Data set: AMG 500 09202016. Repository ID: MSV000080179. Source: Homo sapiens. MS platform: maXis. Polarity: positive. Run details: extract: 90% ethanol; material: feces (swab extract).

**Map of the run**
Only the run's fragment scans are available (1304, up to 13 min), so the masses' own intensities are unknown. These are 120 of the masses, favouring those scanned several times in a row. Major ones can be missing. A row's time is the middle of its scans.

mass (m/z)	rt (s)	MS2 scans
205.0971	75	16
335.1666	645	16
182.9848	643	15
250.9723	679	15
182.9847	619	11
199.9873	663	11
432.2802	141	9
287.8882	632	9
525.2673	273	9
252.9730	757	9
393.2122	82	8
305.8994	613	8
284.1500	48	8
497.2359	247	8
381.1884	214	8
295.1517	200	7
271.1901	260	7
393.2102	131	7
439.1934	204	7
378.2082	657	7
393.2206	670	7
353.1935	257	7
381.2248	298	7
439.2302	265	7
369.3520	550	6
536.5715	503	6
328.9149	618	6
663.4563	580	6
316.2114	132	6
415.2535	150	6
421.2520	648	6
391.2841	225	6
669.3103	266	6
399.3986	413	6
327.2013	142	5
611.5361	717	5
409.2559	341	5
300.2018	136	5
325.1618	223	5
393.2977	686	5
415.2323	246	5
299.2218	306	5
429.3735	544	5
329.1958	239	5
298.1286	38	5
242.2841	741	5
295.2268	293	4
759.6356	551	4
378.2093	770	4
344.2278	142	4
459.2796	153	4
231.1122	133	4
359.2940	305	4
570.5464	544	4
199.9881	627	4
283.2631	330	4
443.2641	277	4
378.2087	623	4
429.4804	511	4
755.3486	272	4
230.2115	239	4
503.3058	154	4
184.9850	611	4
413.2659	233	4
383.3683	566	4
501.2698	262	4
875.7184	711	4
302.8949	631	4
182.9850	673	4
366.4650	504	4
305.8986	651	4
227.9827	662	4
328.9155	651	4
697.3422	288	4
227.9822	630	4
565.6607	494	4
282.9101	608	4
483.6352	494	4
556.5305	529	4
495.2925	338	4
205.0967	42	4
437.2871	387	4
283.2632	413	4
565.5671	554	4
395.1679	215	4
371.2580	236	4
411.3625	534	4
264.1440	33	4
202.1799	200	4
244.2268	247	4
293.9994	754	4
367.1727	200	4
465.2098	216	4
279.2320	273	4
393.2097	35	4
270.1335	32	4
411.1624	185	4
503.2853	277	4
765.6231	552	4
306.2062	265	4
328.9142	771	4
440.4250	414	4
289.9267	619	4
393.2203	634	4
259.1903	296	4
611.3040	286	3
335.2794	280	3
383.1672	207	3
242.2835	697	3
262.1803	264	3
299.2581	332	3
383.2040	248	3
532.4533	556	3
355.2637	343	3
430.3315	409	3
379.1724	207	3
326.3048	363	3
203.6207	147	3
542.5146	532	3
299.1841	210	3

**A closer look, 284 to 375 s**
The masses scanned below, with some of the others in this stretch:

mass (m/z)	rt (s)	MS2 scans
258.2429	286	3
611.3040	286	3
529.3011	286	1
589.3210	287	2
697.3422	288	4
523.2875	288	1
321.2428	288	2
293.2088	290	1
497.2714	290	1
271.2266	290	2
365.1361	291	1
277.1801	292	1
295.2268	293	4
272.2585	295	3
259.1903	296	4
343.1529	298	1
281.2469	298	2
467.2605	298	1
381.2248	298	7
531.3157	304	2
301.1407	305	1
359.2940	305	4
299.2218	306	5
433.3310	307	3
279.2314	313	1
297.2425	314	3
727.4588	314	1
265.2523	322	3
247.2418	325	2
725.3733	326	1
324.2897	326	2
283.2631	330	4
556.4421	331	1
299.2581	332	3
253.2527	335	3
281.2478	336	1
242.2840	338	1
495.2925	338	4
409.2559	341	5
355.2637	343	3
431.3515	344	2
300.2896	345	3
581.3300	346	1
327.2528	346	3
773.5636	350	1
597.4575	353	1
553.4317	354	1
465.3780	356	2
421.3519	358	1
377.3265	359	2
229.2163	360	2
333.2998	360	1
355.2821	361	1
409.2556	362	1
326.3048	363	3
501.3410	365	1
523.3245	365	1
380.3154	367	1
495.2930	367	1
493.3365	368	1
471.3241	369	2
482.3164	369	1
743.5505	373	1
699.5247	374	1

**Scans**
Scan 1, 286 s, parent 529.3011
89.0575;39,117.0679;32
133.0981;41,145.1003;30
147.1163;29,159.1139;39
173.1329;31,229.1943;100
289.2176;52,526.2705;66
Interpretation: Small ions: 147.1163 C11H15+, 145.1003 C11H13+.

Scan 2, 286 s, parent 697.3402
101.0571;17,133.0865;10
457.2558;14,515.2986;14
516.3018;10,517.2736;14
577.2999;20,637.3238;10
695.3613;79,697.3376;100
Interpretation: Best ion formula, uncertain: C35H53O14+. This scan alone may not settle the call.

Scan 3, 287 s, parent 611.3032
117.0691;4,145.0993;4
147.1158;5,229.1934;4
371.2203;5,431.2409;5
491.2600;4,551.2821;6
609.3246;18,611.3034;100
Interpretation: Small ions: 147.1158 C11H15+, 117.0691 C9H9+.

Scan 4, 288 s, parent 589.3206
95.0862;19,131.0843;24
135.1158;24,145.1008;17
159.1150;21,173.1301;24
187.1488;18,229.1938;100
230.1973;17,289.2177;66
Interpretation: Small ions: 145.1008 C11H13+, 135.1158 C10H15+, 131.0843 C10H11+.

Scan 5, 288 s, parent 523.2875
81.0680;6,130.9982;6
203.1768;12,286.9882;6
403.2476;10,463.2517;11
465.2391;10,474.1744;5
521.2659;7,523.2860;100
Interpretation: Not annotated.

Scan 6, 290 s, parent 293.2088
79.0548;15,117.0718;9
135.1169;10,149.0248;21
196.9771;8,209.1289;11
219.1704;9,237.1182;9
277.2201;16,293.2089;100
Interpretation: Best ion formula, uncertain: C16H30NaO3+. Another ion of the same compound would help confirm this.

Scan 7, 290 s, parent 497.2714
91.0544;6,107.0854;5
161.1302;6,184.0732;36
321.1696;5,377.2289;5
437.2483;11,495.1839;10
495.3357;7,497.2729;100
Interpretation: Neutral losses: C2H4O2 to 437.2483. Small ions: 107.0854 C8H11+, 91.0544 C7H7+. Often a marker: 91.0544 (benzyl or tropylium); isomers are possible.

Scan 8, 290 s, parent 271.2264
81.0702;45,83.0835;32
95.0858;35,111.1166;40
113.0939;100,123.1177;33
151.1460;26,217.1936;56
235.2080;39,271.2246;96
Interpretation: The ion is C16H31O3+. This scan alone may not settle the call.

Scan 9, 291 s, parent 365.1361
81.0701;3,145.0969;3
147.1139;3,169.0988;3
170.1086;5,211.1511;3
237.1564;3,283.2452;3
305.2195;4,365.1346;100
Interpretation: Best ion formula, uncertain: C20H22NaO5+.

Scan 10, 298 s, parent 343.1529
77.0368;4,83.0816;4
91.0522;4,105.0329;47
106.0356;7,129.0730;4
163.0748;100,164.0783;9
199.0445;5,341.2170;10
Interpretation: Tentatively Di(propylene glycol) dibenzoate, CC(COCC(C)OC(=O)c1ccccc1)OC(=O)c1ccccc1 (C20H22O5, [M+H]+). Estimated probability 0.61. Likely class: Benzene and substituted derivatives. This scan alone may not settle the call.
Chance of each structure for C20H22O5 [M+H]+: 61% Di(propylene glycol) dibenzoate, CC(COCC(C)OC(=O)c1ccccc1)OC(=O)c1ccccc1 | 7% 2-(2-benzoyloxypropoxy)propyl benzoate, CC(COC(=O)c1ccccc1)OCC(C)OC(=O)c1ccccc1 | 6% 3-(3-benzoyloxypropoxy)propyl benzoate, O=C(OCCCOCCCOC(=O)c1ccccc1)c1ccccc1 | 6% 2-(1-benzoyloxypropan-2-yloxy)propyl benzoate, CC(COC(=O)c1ccccc1)OC(C)COC(=O)c1ccccc1 | 20% none of these
Peaks: 163.0748: C10H11O2+ (loss of C10H12O3) | 105.0329: C7H5O+

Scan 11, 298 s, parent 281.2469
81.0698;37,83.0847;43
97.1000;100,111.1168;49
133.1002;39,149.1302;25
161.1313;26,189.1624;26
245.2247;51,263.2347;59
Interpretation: Ion C18H33O2+, likely [M+H]+ of C18H32O2; structure open. Estimated probability 0.82. Likely class: Fatty Acyls.
Peaks: 263.2347: C18H31O+ (loss of H2O) | 245.2247: C18H29+ (loss of 2 H2O) | 133.1002: C10H13+ | 111.1168: C8H15+ (loss of C10H18O2) | 97.1000: C7H13+ (loss of C11H20O2) | 83.0847: C6H11+ (loss of C12H22O2) | 81.0698: C6H9+

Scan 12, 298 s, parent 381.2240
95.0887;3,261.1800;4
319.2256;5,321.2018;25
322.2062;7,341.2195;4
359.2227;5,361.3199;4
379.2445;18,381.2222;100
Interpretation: Best ion formula, uncertain: C19H34NaO6+.

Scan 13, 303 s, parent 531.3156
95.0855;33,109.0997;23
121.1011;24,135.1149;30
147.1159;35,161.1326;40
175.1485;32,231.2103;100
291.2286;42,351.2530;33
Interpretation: Ion C27H47O10+, likely [M+H]+ of C27H46O10; structure open. Estimated probability 0.86.
Peaks: 231.2103: C17H27+ | 161.1326: C12H17+ | 147.1159: C11H15+ | 121.1011: C9H13+ | 109.0997: C8H13+ | 95.0855: C7H11+

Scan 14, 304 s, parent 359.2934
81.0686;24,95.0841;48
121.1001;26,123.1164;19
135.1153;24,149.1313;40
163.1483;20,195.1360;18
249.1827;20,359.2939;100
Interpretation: The ion is C24H39O2+. This scan alone may not settle the call. Estimated probability 0.95.
Peaks: 359.2939: C24H39O2+ (precursor) | 249.1827: C16H25O2+ (loss of C8H14) | 195.1360: C12H19O2+ (loss of C12H20) | 149.1313: C11H17+ | 135.1153: C10H15+ | 123.1164: C9H15+ | 121.1001: C9H13+ | 95.0841: C7H11+ | 81.0686: C6H9+

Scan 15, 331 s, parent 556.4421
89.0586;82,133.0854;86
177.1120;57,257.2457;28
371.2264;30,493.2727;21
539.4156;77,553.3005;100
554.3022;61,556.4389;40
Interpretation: The ion is C28H62NO9+.

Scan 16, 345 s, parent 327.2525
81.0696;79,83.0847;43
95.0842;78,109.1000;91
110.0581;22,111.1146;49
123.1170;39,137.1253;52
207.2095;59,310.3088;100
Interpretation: Best ion formula, uncertain: C19H35O4+. Some main peaks are unassigned, so the spectrum may be mixed.

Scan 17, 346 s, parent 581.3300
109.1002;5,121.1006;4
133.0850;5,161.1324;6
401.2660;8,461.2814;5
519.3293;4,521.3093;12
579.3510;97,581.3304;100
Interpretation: Small ions: 133.0850 C6H13O3+, 109.1002 C8H13+.

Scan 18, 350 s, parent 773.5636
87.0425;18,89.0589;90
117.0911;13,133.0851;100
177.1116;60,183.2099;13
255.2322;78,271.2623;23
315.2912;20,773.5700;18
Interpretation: Ion C39H81O14+, likely [M+H]+ of C39H80O14; structure open. Estimated probability 0.73.
Chance of each structure for C39H80O14 [M+H]+: 38% CCCCCCCCCCCCCOCCOCCOCCOCCOCCOCCOCCOCCOCCOCCOCCOCCOCCO | 62% none of these
Peaks: 271.2623: C17H35O2+ | 183.2099: C13H27+ | 177.1116: C8H17O4+ | 133.0851: C6H13O3+ | 117.0911: C6H13O2+ | 89.0589: C4H9O2+

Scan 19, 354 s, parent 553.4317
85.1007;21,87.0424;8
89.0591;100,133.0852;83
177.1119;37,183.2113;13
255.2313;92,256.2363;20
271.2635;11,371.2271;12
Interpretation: Ion C29H61O9+, likely [M+H]+ of C29H60O9; structure open. Estimated probability 0.86. Likely class: Organooxygen compounds.
Chance of each structure for C29H60O9 [M+H]+: 28% CCCCCCCCCCCCCOCCOCCOCCOCCOCCOCCOCCOCCO | 72% none of these
Peaks: 371.2271: C16H35O9+ (loss of C13H26) | 255.2313: C16H31O2+ | 177.1119: C8H17O4+ | 133.0852: C6H13O3+ | 89.0591: C4H9O2+ | 85.1007: C6H13+

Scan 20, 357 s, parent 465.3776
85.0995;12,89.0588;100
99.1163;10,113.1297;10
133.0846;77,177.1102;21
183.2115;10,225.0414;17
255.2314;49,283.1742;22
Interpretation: Ion C25H53O7+, likely [M+H]+ of C25H52O7; structure open. Estimated probability 0.92. Likely class: Organooxygen compounds. This scan alone may not settle the call.
Peaks: 283.1742: C12H27O7+ (loss of C13H26) | 255.2314: C16H31O2+ | 99.1163: C7H15+

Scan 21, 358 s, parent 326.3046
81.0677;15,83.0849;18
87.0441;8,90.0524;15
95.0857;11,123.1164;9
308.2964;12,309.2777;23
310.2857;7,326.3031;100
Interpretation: The ion is C20H40NO2+.

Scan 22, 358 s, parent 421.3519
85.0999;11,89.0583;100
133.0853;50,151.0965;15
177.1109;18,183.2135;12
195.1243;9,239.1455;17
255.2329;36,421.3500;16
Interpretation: Ion C23H49O6+, likely [M+H]+ of C23H48O6; structure open. This scan alone may not settle the call. Estimated probability 0.76.
Chance of each structure for C23H48O6 [M+H]+: 10% 2-[2-[2-[2-(2-tridecoxyethoxy)ethoxy]ethoxy]ethoxy]ethanol, CCCCCCCCCCCCCOCCOCCOCCOCCOCCO | 90% none of these
Peaks: 421.3500: C23H49O6+ (precursor) | 151.0965: C6H15O4+ | 85.0999: C6H13+

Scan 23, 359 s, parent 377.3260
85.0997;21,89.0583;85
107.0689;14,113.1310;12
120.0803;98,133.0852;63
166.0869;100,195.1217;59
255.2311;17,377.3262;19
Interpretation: Small ions: 133.0852 C6H13O3+, 120.0803 C8H10N+. Often a marker: 133.0852 (polyethylene glycol unit), 120.0803 (phenylalanine immonium); isomers are possible.

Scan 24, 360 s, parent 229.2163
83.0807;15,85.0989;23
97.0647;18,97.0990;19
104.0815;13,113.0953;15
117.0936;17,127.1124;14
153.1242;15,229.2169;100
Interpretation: Small ions: 113.0953 C7H13O+.

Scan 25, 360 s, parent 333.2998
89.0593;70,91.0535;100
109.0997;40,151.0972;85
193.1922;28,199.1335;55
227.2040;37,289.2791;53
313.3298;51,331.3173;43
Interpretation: The ion is C19H41O4+. This scan alone may not settle the call.

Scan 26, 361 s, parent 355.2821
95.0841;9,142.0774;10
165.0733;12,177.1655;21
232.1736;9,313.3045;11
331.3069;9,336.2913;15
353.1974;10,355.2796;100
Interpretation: Best ion formula, uncertain: C19H40NaO4+. Another ion of the same compound would help confirm this.

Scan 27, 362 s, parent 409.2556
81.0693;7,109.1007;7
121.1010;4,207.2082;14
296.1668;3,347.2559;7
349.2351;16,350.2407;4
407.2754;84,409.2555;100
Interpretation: Best ion formula, uncertain: C21H38NaO6+. This scan alone may not settle the call.

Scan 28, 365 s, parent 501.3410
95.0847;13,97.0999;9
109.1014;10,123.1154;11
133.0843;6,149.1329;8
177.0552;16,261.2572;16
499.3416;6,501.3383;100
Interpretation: Small ions: 95.0847 C7H11+.

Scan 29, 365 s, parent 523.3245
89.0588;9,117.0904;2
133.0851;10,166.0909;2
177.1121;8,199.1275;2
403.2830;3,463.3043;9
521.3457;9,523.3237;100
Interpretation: Ion C27H48NaO8+, likely [M+Na]+ of C27H48O8; structure open. This scan alone may not settle the call. Estimated probability 0.73.
Chance of each structure for C27H48O8 [M+Na]+: 31% 2,3-diacetyloxypropyl 12-acetyloxyoctadecanoate, CCCCCCC(CCCCCCCCCCC(=O)OCC(COC(C)=O)OC(C)=O)OC(C)=O | 3% CCCCCCCC(CCCCCCCCCC(=O)OCC(COC(C)=O)OC(C)=O)OC(C)=O | 66% none of these
Peaks: 523.3237: C27H48NaO8+ (precursor) | 463.3043: C27H43O6+ | 403.2830: C25H39O4+ | 117.0904: C6H13O2+

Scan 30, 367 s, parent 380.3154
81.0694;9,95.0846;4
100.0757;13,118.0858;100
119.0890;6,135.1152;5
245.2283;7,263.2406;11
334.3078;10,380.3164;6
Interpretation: Ion C23H42NO3+, likely [M+H]+ of C23H41NO3; structure open. Estimated probability 0.93. Likely class: Carboxylic acids and derivatives.
Peaks: 380.3164: C23H42NO3+ (precursor) | 334.3078: C22H40NO+ (loss of CH2O2) | 135.1152: C10H15+ | 118.0858: C5H12NO2+ | 100.0757: C5H10NO+ | 95.0846: C7H11+ | 81.0694: C6H9+

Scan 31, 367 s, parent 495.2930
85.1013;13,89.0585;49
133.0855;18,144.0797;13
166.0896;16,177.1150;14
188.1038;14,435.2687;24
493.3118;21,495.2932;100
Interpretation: Neutral losses: C2H4O2 to 435.2687. Small ions: 144.0797 C10H10N+, 133.0855 C6H13O3+, 85.1013 C6H13+. Often a marker: 133.0855 (polyethylene glycol unit); isomers are possible.

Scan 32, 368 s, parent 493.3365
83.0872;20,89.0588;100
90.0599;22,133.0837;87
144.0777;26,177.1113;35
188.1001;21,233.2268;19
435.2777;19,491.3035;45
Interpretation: Best ion formula, uncertain: C25H49O9+.

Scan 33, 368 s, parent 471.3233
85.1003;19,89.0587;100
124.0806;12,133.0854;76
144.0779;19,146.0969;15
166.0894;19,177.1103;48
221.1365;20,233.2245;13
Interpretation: Small ions: 133.0854 C6H13O3+, 89.0587 C4H9O2+, 85.1003 C6H13+. Often a marker: 133.0854 (polyethylene glycol unit), 89.0587 (polyethylene glycol unit); isomers are possible.

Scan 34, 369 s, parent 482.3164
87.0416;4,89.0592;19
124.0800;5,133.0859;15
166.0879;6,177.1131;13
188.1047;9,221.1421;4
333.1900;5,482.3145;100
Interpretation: Small ions: 133.0859 C6H13O3+, 89.0592 C4H9O2+. Often a marker: 133.0859 (polyethylene glycol unit), 89.0592 (polyethylene glycol unit); isomers are possible.

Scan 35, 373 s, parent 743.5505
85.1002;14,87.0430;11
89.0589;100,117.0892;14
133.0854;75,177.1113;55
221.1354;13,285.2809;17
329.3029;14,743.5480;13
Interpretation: Tentatively CCCCCCCCCCCCCCOCCOCCOCCOCCOCCOCCOCCOCCOCCOCCOCCOCCO or a related isomer (C38H78O13, [M+H]+). Estimated probability 0.51. Likely class: Organooxygen compounds.
Chance of each structure for C38H78O13 [M+H]+: 38% CCCCCCCCCCCCCCOCCOCCOCCOCCOCCOCCOCCOCCOCCOCCOCCOCCO | 62% none of these
Peaks: 743.5480: C38H79O13+ (precursor) | 329.3029: C20H41O3+ | 177.1113: C8H17O4+ | 133.0854: C6H13O3+ | 89.0589: C4H9O2+ | 87.0430: C4H7O2+ | 85.1002: C6H13+

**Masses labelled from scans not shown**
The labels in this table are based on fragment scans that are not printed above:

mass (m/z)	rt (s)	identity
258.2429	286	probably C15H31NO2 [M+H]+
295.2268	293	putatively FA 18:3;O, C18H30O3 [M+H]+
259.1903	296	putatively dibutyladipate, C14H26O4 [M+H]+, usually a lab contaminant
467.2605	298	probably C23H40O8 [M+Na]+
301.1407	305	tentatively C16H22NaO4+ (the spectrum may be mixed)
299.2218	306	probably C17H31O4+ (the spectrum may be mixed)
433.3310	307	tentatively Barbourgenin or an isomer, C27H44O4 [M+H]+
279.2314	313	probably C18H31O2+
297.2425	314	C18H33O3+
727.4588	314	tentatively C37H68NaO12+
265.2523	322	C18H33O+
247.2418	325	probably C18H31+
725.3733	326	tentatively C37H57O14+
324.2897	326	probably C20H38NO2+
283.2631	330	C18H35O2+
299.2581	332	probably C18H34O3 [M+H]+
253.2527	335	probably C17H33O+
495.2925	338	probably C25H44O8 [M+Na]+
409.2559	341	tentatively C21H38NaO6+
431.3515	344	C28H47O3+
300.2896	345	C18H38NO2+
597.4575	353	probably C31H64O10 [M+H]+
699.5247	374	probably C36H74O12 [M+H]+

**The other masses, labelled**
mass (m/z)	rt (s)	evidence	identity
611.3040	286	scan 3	no label
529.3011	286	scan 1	no label
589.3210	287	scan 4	no label
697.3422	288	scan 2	tentatively C35H53O14+
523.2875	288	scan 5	no label
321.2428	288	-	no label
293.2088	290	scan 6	tentatively C16H30NaO3+
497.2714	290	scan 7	no label
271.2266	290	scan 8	probably C16H31O3+
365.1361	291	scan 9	tentatively C20H22NaO5+
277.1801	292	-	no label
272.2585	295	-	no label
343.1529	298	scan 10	tentatively Di(propylene glycol) dibenzoate, C20H22O5 [M+H]+, usually a lab contaminant
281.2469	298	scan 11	probably C18H32O2 [M+H]+
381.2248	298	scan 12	tentatively C19H34NaO6+
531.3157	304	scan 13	probably C27H46O10 [M+H]+
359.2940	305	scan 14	probably C24H39O2+
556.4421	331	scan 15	probably C28H62NO9+
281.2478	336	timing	probably [M+H-H2O]+ of the molecule that gives 299.2581 (C18H34O3)
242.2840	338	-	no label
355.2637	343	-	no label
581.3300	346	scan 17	no label
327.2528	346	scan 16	tentatively C19H35O4+ (the spectrum may be mixed)
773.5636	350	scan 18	probably C39H80O14 [M+H]+
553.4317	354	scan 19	probably C29H60O9 [M+H]+
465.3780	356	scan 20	probably C25H52O7 [M+H]+
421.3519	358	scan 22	probably C23H48O6 [M+H]+
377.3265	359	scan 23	no label
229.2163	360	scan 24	no label
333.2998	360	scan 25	probably C19H41O4+
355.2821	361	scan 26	tentatively C19H40NaO4+
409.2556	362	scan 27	tentatively C21H38NaO6+
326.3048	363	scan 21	probably C20H40NO2+
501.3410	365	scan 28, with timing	probably [M+H]+ of the molecule that gives 523.3245 (C27H48O8)
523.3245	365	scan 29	probably C27H48O8 [M+Na]+
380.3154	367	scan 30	probably C23H41NO3 [M+H]+
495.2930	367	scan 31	no label
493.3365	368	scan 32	tentatively C25H49O9+
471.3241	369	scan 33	no label
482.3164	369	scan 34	no label
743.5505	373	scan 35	tentatively CCCCCCCCCCCCCCOCCOCCOCCOCCOCCOCCOCCOCCOCCOCCOCCOCCO or an isomer, C38H78O13 [M+H]+, usually a lab contaminant

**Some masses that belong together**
- At 332 s, 2 masses probably come from one molecule, C18H34O3: 299.2581 [M+H]+ and 281.2478 [M+H-H2O]+.
- At 365 s, 2 masses probably come from one molecule, C27H48O8: 523.3245 [M+Na]+ and 501.3410 [M+H]+.